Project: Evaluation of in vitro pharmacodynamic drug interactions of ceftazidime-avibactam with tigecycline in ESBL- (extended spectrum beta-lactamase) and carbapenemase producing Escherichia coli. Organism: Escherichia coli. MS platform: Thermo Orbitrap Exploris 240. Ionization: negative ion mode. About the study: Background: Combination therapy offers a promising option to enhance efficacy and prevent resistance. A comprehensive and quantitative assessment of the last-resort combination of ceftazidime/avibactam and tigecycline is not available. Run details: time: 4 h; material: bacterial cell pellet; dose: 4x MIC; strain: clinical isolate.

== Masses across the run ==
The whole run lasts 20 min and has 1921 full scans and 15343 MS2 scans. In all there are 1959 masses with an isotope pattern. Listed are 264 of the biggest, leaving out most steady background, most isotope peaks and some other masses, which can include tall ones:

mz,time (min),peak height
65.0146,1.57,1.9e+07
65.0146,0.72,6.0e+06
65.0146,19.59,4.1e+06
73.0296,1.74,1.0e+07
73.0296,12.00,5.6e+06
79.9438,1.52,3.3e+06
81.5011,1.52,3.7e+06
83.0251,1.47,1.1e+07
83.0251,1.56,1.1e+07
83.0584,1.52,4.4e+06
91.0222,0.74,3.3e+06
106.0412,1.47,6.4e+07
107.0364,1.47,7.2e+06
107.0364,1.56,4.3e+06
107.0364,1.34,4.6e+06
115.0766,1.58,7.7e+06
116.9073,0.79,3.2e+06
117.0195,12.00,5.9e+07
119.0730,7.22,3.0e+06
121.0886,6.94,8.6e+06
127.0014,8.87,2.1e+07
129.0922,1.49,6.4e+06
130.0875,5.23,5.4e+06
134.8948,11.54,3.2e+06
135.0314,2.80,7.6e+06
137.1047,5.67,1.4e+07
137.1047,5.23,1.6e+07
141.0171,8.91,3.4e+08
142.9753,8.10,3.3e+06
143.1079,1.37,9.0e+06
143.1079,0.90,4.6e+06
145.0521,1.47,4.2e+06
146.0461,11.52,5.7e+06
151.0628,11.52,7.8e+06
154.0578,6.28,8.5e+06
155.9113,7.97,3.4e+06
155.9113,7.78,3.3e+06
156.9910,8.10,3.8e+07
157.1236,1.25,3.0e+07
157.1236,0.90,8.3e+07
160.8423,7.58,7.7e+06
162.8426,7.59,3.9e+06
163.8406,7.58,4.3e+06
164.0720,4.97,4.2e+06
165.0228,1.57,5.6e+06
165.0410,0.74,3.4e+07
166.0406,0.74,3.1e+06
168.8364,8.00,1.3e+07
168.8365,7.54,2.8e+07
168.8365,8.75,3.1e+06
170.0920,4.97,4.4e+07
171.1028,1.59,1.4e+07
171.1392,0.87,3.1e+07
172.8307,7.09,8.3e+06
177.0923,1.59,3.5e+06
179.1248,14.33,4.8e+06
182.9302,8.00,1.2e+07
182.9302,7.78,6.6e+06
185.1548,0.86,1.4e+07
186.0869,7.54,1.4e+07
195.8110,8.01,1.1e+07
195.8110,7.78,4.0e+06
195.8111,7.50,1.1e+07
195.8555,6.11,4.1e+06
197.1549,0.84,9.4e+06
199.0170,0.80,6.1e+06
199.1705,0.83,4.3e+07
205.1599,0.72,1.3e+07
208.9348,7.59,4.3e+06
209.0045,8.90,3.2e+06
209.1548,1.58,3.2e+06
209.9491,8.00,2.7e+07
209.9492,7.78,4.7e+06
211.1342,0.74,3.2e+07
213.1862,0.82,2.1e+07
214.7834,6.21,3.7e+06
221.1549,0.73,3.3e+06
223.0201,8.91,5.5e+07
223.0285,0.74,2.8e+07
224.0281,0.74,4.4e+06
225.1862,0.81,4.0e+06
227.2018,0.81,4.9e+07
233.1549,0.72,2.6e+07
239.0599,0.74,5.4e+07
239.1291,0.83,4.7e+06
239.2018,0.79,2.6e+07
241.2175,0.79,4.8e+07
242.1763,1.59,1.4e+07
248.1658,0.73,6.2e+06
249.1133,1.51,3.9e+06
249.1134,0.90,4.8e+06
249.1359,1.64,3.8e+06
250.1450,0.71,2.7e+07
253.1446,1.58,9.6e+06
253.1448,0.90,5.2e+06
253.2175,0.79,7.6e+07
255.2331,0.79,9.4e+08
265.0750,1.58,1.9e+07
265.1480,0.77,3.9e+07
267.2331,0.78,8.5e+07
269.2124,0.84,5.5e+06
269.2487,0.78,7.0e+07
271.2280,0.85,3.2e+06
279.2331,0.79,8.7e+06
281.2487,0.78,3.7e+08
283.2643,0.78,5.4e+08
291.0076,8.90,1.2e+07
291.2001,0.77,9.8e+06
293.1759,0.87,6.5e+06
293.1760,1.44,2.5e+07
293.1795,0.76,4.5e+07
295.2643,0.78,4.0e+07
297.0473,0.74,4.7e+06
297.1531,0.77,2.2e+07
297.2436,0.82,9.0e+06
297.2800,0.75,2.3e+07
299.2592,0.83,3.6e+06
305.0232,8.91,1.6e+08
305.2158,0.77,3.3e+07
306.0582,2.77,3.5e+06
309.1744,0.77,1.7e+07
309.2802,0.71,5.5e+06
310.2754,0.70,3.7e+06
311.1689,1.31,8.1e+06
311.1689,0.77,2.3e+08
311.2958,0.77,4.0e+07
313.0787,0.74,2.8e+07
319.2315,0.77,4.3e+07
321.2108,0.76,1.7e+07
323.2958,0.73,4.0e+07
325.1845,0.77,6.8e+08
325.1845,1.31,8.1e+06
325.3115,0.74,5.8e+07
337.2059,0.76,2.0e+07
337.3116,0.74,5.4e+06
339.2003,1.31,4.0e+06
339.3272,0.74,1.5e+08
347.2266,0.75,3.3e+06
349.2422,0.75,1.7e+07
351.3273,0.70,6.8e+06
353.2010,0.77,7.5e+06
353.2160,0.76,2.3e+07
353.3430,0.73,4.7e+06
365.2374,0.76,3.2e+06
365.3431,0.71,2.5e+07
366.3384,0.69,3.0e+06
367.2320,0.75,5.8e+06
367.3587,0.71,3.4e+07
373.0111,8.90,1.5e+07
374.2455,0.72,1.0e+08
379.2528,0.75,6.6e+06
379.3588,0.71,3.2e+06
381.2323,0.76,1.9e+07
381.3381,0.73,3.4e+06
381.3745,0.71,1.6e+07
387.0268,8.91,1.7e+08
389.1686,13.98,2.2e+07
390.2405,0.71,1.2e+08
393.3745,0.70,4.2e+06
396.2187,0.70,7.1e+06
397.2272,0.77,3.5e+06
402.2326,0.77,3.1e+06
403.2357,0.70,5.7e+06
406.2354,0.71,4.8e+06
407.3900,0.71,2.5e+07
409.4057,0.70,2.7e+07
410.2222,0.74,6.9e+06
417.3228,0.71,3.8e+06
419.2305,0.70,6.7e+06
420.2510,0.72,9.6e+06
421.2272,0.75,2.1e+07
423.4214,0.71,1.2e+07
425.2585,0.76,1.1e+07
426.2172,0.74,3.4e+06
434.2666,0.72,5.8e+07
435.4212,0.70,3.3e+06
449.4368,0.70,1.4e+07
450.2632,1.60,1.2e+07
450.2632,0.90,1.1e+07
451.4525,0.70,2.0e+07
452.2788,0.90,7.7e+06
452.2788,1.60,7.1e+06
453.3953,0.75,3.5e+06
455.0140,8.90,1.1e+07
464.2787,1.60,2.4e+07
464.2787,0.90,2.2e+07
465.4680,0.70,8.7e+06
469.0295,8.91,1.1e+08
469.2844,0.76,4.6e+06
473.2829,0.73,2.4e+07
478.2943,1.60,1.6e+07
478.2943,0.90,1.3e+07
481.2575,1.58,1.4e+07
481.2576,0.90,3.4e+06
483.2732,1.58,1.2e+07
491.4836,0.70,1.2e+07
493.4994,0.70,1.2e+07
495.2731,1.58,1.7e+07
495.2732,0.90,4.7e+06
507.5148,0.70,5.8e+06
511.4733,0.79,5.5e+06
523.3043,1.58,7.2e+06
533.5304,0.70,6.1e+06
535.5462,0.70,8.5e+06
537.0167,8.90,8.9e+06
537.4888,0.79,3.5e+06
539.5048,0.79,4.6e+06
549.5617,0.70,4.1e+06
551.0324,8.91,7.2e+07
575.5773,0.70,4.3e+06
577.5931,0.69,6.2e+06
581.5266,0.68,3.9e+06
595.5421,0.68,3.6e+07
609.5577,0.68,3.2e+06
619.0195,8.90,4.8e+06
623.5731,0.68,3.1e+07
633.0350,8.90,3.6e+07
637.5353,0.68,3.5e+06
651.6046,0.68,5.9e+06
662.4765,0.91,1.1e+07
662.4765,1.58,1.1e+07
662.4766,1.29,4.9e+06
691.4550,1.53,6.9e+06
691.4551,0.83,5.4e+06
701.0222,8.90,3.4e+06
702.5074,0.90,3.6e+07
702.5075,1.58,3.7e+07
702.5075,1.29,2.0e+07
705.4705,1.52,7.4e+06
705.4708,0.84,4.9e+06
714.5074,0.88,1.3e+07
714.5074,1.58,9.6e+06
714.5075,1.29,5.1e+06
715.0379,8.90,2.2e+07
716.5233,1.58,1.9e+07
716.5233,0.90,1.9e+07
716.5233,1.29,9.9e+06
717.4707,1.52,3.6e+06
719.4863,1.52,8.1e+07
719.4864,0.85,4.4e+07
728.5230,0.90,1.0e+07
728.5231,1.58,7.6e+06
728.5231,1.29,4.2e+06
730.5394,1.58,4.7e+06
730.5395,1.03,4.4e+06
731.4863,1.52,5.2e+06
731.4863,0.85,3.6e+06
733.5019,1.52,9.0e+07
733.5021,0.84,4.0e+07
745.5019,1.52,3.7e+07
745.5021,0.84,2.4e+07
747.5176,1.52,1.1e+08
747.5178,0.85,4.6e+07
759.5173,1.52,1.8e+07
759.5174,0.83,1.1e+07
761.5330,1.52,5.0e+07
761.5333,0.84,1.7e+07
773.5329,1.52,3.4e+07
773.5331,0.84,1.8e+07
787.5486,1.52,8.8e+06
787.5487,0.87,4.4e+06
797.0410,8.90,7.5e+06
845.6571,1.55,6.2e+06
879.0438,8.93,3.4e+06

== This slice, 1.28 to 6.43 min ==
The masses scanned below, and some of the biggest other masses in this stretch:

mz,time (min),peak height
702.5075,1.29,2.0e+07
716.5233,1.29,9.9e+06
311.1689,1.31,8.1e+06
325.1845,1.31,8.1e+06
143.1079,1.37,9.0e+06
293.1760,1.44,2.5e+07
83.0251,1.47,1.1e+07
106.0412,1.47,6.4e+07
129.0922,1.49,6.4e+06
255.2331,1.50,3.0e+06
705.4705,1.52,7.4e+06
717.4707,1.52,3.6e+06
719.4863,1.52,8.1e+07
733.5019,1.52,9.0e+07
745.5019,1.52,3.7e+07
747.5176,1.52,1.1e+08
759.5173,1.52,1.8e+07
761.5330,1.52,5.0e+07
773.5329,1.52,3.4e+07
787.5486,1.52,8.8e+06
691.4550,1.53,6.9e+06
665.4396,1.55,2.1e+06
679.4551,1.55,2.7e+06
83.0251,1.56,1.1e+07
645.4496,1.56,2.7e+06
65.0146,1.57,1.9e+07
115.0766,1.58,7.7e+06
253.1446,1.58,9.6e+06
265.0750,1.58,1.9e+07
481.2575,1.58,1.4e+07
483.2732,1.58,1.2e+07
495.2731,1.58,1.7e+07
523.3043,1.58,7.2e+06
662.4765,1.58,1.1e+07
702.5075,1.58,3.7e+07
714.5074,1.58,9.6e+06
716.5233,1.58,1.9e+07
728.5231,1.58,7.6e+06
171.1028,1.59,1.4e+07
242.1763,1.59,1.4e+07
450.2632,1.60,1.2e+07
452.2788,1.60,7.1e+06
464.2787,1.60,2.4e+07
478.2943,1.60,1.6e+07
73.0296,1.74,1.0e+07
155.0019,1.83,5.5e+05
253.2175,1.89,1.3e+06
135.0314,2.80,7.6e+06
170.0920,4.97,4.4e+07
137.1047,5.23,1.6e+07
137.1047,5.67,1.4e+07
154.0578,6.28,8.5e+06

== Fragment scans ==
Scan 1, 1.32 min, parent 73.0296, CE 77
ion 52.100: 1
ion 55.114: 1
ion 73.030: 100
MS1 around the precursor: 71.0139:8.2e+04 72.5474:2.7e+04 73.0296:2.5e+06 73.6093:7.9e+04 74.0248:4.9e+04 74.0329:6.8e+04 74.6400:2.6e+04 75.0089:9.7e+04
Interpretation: Ion formula C3H5O2-; adduct and structure open. This scan alone may not settle the call.

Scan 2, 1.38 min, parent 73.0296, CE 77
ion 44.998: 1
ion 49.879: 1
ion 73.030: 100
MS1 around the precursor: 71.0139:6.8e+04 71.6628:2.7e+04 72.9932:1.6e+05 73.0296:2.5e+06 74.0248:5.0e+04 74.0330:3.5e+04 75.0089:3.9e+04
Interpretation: Ion formula C3H5O2-; adduct and structure open. This scan alone may not settle the call.

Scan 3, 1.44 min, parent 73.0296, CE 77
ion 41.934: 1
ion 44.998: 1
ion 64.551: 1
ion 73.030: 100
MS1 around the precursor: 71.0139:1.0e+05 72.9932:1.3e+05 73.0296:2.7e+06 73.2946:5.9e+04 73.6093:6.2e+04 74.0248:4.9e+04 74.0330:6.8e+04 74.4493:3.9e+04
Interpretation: Ion formula C3H5O2-; adduct and structure open. This scan alone may not settle the call.

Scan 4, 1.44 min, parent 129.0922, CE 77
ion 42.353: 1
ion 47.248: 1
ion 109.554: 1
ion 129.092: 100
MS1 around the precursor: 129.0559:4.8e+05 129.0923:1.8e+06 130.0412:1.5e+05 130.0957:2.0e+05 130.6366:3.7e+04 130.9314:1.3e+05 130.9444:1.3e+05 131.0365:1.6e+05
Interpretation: Ion formula C7H13O2-; adduct and structure open. This scan alone may not settle the call.

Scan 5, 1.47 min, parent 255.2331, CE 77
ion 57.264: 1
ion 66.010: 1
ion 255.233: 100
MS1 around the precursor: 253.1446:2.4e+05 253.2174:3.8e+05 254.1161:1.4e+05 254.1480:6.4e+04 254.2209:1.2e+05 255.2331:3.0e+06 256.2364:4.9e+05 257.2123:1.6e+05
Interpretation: Ion formula C16H31O2-; adduct and structure open. This scan alone may not settle the call.

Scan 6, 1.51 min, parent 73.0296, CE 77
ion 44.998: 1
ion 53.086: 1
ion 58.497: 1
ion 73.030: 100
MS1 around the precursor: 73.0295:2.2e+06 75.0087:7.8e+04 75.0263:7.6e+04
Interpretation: Ion formula C3H5O2-; adduct and structure open. This scan alone may not settle the call.

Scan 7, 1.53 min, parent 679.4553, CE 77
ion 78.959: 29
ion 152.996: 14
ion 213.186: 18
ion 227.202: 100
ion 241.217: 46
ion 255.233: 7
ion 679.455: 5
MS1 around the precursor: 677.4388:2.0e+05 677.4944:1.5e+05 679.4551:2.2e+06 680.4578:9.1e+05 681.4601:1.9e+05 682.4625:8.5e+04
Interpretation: phosphatidylglycerol (or its isomer BMP); PG 14:0_15:0; C35H69O10P; [M-H]-.
Assigned peaks:
  78.959: O3P-
  152.996: C3H6O5P-
  213.186: C13H25O2-
  227.202: C14H27O2-
  241.217: C15H29O2-
  255.233: C16H31O2-
  679.455: precursor

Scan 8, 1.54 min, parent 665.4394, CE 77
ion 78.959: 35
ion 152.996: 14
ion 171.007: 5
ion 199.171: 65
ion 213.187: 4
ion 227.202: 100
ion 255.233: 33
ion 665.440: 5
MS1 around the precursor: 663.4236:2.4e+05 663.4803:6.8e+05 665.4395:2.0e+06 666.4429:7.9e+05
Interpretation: PG 14:0_14:0, C34H67O10P, [M-H]-; phosphatidylglycerol (or its isomer BMP) by its class-specific fragments. The spectrum gives chain length, not branching or attachment site.
Assigned peaks:
  78.959: O3P-
  152.996: C3H6O5P-
  171.007: C3H8O6P-
  199.171: C12H23O2-
  213.187: C13H25O2-
  227.202: C14H27O2-
  255.233: C16H31O2-
  665.440: precursor

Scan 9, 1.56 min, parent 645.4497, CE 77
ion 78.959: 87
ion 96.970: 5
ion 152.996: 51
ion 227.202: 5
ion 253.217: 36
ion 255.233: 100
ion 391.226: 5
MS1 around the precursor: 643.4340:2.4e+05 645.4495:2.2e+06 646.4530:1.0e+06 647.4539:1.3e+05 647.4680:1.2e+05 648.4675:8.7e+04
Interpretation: Fragments are those of a phosphatidic acid. Mass fits PA 16:0_16:1, C35H67O8P, as [M-H]-. Double-bond positions are not determined.
Assigned peaks:
  78.959: O3P-
  96.970: H2O4P-
  152.996: C3H6O5P-
  227.202: C14H27O2-
  253.217: C16H29O2-
  255.233: C16H31O2-
  391.226: C19H36O6P-

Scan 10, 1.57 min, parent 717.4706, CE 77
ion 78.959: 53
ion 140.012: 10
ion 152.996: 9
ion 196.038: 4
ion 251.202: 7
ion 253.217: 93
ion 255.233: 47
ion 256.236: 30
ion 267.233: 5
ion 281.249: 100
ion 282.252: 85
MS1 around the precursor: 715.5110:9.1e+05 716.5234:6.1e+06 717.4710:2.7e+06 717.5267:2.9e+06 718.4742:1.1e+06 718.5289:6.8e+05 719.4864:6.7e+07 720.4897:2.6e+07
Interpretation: Ion formula C38H70O10P-; adduct and structure open. Estimated probability 1.00.
Assigned peaks:
  78.959: O3P-
  152.996: C3H6O5P-
  251.202: C16H27O2-
  253.217: C16H29O2-
  255.233: C16H31O2-
  267.233: C17H31O2-
  281.249: C18H33O2-

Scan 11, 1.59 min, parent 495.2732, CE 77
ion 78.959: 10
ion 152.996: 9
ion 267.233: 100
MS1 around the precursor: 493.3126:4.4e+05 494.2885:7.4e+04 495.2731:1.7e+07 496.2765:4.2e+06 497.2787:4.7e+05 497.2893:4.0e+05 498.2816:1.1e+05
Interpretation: [M-H]- of LPG 17:1, C23H45O9P (rule-based lipid annotation). The chain is known only by its carbons and double bonds.
Assigned peaks:
  78.959: O3P-
  152.996: C3H6O5P-
  267.233: C17H31O2-

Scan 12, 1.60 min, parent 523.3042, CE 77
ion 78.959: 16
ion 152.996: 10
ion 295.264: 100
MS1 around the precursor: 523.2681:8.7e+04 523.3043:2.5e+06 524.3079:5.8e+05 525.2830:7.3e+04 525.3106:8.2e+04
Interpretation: lysophosphatidylglycerol; LPG 19:1; C25H49O9P; [M-H]-.
Assigned peaks:
  78.959: O3P-
  152.996: C3H6O5P-
  295.264: C19H35O2-

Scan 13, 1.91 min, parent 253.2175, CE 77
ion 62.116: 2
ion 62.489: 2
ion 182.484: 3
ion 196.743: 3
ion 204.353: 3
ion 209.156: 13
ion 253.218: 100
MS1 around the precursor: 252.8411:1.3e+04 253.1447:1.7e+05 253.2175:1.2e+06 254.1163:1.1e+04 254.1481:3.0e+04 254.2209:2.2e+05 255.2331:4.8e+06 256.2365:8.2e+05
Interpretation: Ion formula C16H29O2-; adduct and structure open. This scan alone may not settle the call.

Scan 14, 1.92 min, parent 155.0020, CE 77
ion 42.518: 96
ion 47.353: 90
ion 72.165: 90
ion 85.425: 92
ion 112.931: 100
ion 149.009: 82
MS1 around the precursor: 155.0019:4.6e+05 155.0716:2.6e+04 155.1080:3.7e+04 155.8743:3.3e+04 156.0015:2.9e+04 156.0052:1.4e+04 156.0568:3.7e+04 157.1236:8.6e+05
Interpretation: Ion formula probably C3H7O5S-. This scan alone may not settle the call. Much of the strong signal is not assigned to this ion.

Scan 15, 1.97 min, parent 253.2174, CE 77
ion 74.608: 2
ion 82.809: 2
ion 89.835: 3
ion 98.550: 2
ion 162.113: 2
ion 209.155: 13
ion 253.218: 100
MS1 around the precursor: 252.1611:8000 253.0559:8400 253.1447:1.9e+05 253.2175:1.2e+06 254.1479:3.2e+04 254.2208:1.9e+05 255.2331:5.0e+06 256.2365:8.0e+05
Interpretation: Likely formula C16H30O2 ([M-H]-, ion C16H29O2-). This scan alone may not settle the call. Estimated probability 0.73.
Assigned peaks:
  209.155: C13H21O2- loss of C3H8
  253.218: precursor

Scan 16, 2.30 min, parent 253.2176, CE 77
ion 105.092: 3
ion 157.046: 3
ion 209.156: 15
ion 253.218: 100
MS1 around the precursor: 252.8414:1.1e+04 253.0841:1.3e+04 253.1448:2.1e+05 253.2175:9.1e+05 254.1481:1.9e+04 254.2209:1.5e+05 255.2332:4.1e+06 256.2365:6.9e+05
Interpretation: Ion formula C16H29O2-; adduct and structure open. Possibly formed in the source.

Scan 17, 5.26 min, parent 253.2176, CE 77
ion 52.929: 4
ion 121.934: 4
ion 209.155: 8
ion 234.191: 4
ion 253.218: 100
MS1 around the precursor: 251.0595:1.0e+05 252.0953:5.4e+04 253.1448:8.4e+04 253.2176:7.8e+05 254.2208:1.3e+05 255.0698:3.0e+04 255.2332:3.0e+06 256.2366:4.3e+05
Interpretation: Ion formula C16H29O2-; adduct and structure open. Possibly formed in the source.

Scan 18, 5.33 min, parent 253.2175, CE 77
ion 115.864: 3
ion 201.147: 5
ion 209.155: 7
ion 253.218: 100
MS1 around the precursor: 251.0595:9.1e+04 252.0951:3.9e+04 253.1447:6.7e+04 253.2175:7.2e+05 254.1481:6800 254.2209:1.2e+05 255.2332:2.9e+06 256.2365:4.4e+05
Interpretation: Ion formula C16H29O2-; adduct and structure open. Possibly formed in the source.

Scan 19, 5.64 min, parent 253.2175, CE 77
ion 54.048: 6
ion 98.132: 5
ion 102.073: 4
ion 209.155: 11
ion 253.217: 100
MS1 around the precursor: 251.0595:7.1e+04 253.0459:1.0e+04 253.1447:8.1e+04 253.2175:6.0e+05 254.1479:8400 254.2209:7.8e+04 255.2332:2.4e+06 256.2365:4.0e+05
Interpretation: Ion formula C16H29O2-; adduct and structure open. Possibly formed in the source. Estimated probability 1.00.
Assigned peaks:
  209.155: C13H21O2- loss of C3H8
  253.217: precursor

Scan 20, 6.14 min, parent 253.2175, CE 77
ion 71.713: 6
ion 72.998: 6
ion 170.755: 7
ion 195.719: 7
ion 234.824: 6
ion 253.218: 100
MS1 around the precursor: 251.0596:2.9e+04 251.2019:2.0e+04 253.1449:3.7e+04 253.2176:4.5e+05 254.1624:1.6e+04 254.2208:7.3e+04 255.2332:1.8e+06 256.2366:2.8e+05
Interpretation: Ion formula C16H29O2-; adduct and structure open. This scan alone may not settle the call.

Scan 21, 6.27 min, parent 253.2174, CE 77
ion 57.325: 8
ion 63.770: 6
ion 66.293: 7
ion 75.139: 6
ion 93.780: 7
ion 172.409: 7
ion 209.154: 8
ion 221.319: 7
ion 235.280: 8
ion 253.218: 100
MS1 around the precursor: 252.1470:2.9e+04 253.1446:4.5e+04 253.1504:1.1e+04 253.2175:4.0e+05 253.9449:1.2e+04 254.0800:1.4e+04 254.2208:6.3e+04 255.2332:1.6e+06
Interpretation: Ion formula C16H29O2-; adduct and structure open. This scan alone may not settle the call.

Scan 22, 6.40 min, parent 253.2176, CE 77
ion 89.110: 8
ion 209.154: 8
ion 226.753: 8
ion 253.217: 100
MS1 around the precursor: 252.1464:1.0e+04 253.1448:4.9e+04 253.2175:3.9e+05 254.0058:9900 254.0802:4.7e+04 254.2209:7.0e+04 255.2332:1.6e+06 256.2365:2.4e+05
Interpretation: Ion formula C16H29O2-; adduct and structure open. This scan alone may not settle the call.

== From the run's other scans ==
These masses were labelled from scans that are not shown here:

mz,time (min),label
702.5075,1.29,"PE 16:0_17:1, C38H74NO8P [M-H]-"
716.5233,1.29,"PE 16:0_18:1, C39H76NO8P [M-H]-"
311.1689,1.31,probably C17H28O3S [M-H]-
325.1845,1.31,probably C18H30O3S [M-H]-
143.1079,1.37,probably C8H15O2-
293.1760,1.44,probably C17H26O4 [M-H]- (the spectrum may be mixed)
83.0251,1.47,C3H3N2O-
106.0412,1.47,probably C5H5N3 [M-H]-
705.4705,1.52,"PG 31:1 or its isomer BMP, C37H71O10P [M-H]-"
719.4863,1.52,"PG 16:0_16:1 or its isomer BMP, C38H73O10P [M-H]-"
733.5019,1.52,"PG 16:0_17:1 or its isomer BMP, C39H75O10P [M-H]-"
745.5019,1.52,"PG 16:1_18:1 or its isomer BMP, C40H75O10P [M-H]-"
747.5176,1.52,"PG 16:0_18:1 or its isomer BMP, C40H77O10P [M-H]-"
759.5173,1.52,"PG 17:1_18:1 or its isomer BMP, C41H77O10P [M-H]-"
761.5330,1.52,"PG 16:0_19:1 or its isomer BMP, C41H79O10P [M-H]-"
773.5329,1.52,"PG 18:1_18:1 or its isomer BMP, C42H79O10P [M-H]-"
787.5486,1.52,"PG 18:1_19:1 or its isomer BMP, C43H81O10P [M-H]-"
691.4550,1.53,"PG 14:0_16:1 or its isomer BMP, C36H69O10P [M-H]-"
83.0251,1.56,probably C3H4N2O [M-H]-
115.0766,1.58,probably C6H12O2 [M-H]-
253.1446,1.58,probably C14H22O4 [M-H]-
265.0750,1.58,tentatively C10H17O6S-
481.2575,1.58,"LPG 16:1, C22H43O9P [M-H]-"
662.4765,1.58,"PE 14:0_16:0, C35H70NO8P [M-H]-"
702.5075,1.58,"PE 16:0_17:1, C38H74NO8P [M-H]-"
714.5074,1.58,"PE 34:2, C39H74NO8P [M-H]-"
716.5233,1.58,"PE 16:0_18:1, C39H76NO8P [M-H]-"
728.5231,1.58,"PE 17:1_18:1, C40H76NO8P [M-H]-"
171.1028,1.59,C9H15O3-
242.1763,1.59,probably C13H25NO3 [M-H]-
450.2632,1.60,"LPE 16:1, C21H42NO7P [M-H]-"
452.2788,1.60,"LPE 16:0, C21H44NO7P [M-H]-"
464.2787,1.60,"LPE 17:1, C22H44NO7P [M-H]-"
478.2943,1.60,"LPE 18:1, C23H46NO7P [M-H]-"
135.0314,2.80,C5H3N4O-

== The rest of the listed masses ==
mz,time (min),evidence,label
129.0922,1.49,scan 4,probably C7H13O2-
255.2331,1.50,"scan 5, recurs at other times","probably C16H31O2- (perhaps background, or a peak's tail)"
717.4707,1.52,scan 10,C38H70O10P-
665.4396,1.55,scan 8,"PG 14:0_14:0 or its isomer BMP, C34H67O10P [M-H]-"
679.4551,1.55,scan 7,"PG 14:0_15:0 or its isomer BMP, C35H69O10P [M-H]-"
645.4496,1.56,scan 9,"PA 16:0_16:1, C35H67O8P [M-H]-"
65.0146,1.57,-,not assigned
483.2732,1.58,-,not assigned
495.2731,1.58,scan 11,"LPG 17:1, C23H45O9P [M-H]-"
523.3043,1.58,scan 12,"LPG 19:1, C25H49O9P [M-H]-"
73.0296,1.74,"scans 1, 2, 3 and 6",probably C3H5O2-
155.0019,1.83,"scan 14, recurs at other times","tentatively C3H7O5S- (the spectrum may be mixed) (perhaps background, or a peak's tail)"
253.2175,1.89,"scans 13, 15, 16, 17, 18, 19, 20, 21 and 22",probably C16H30O2 [M-H]-
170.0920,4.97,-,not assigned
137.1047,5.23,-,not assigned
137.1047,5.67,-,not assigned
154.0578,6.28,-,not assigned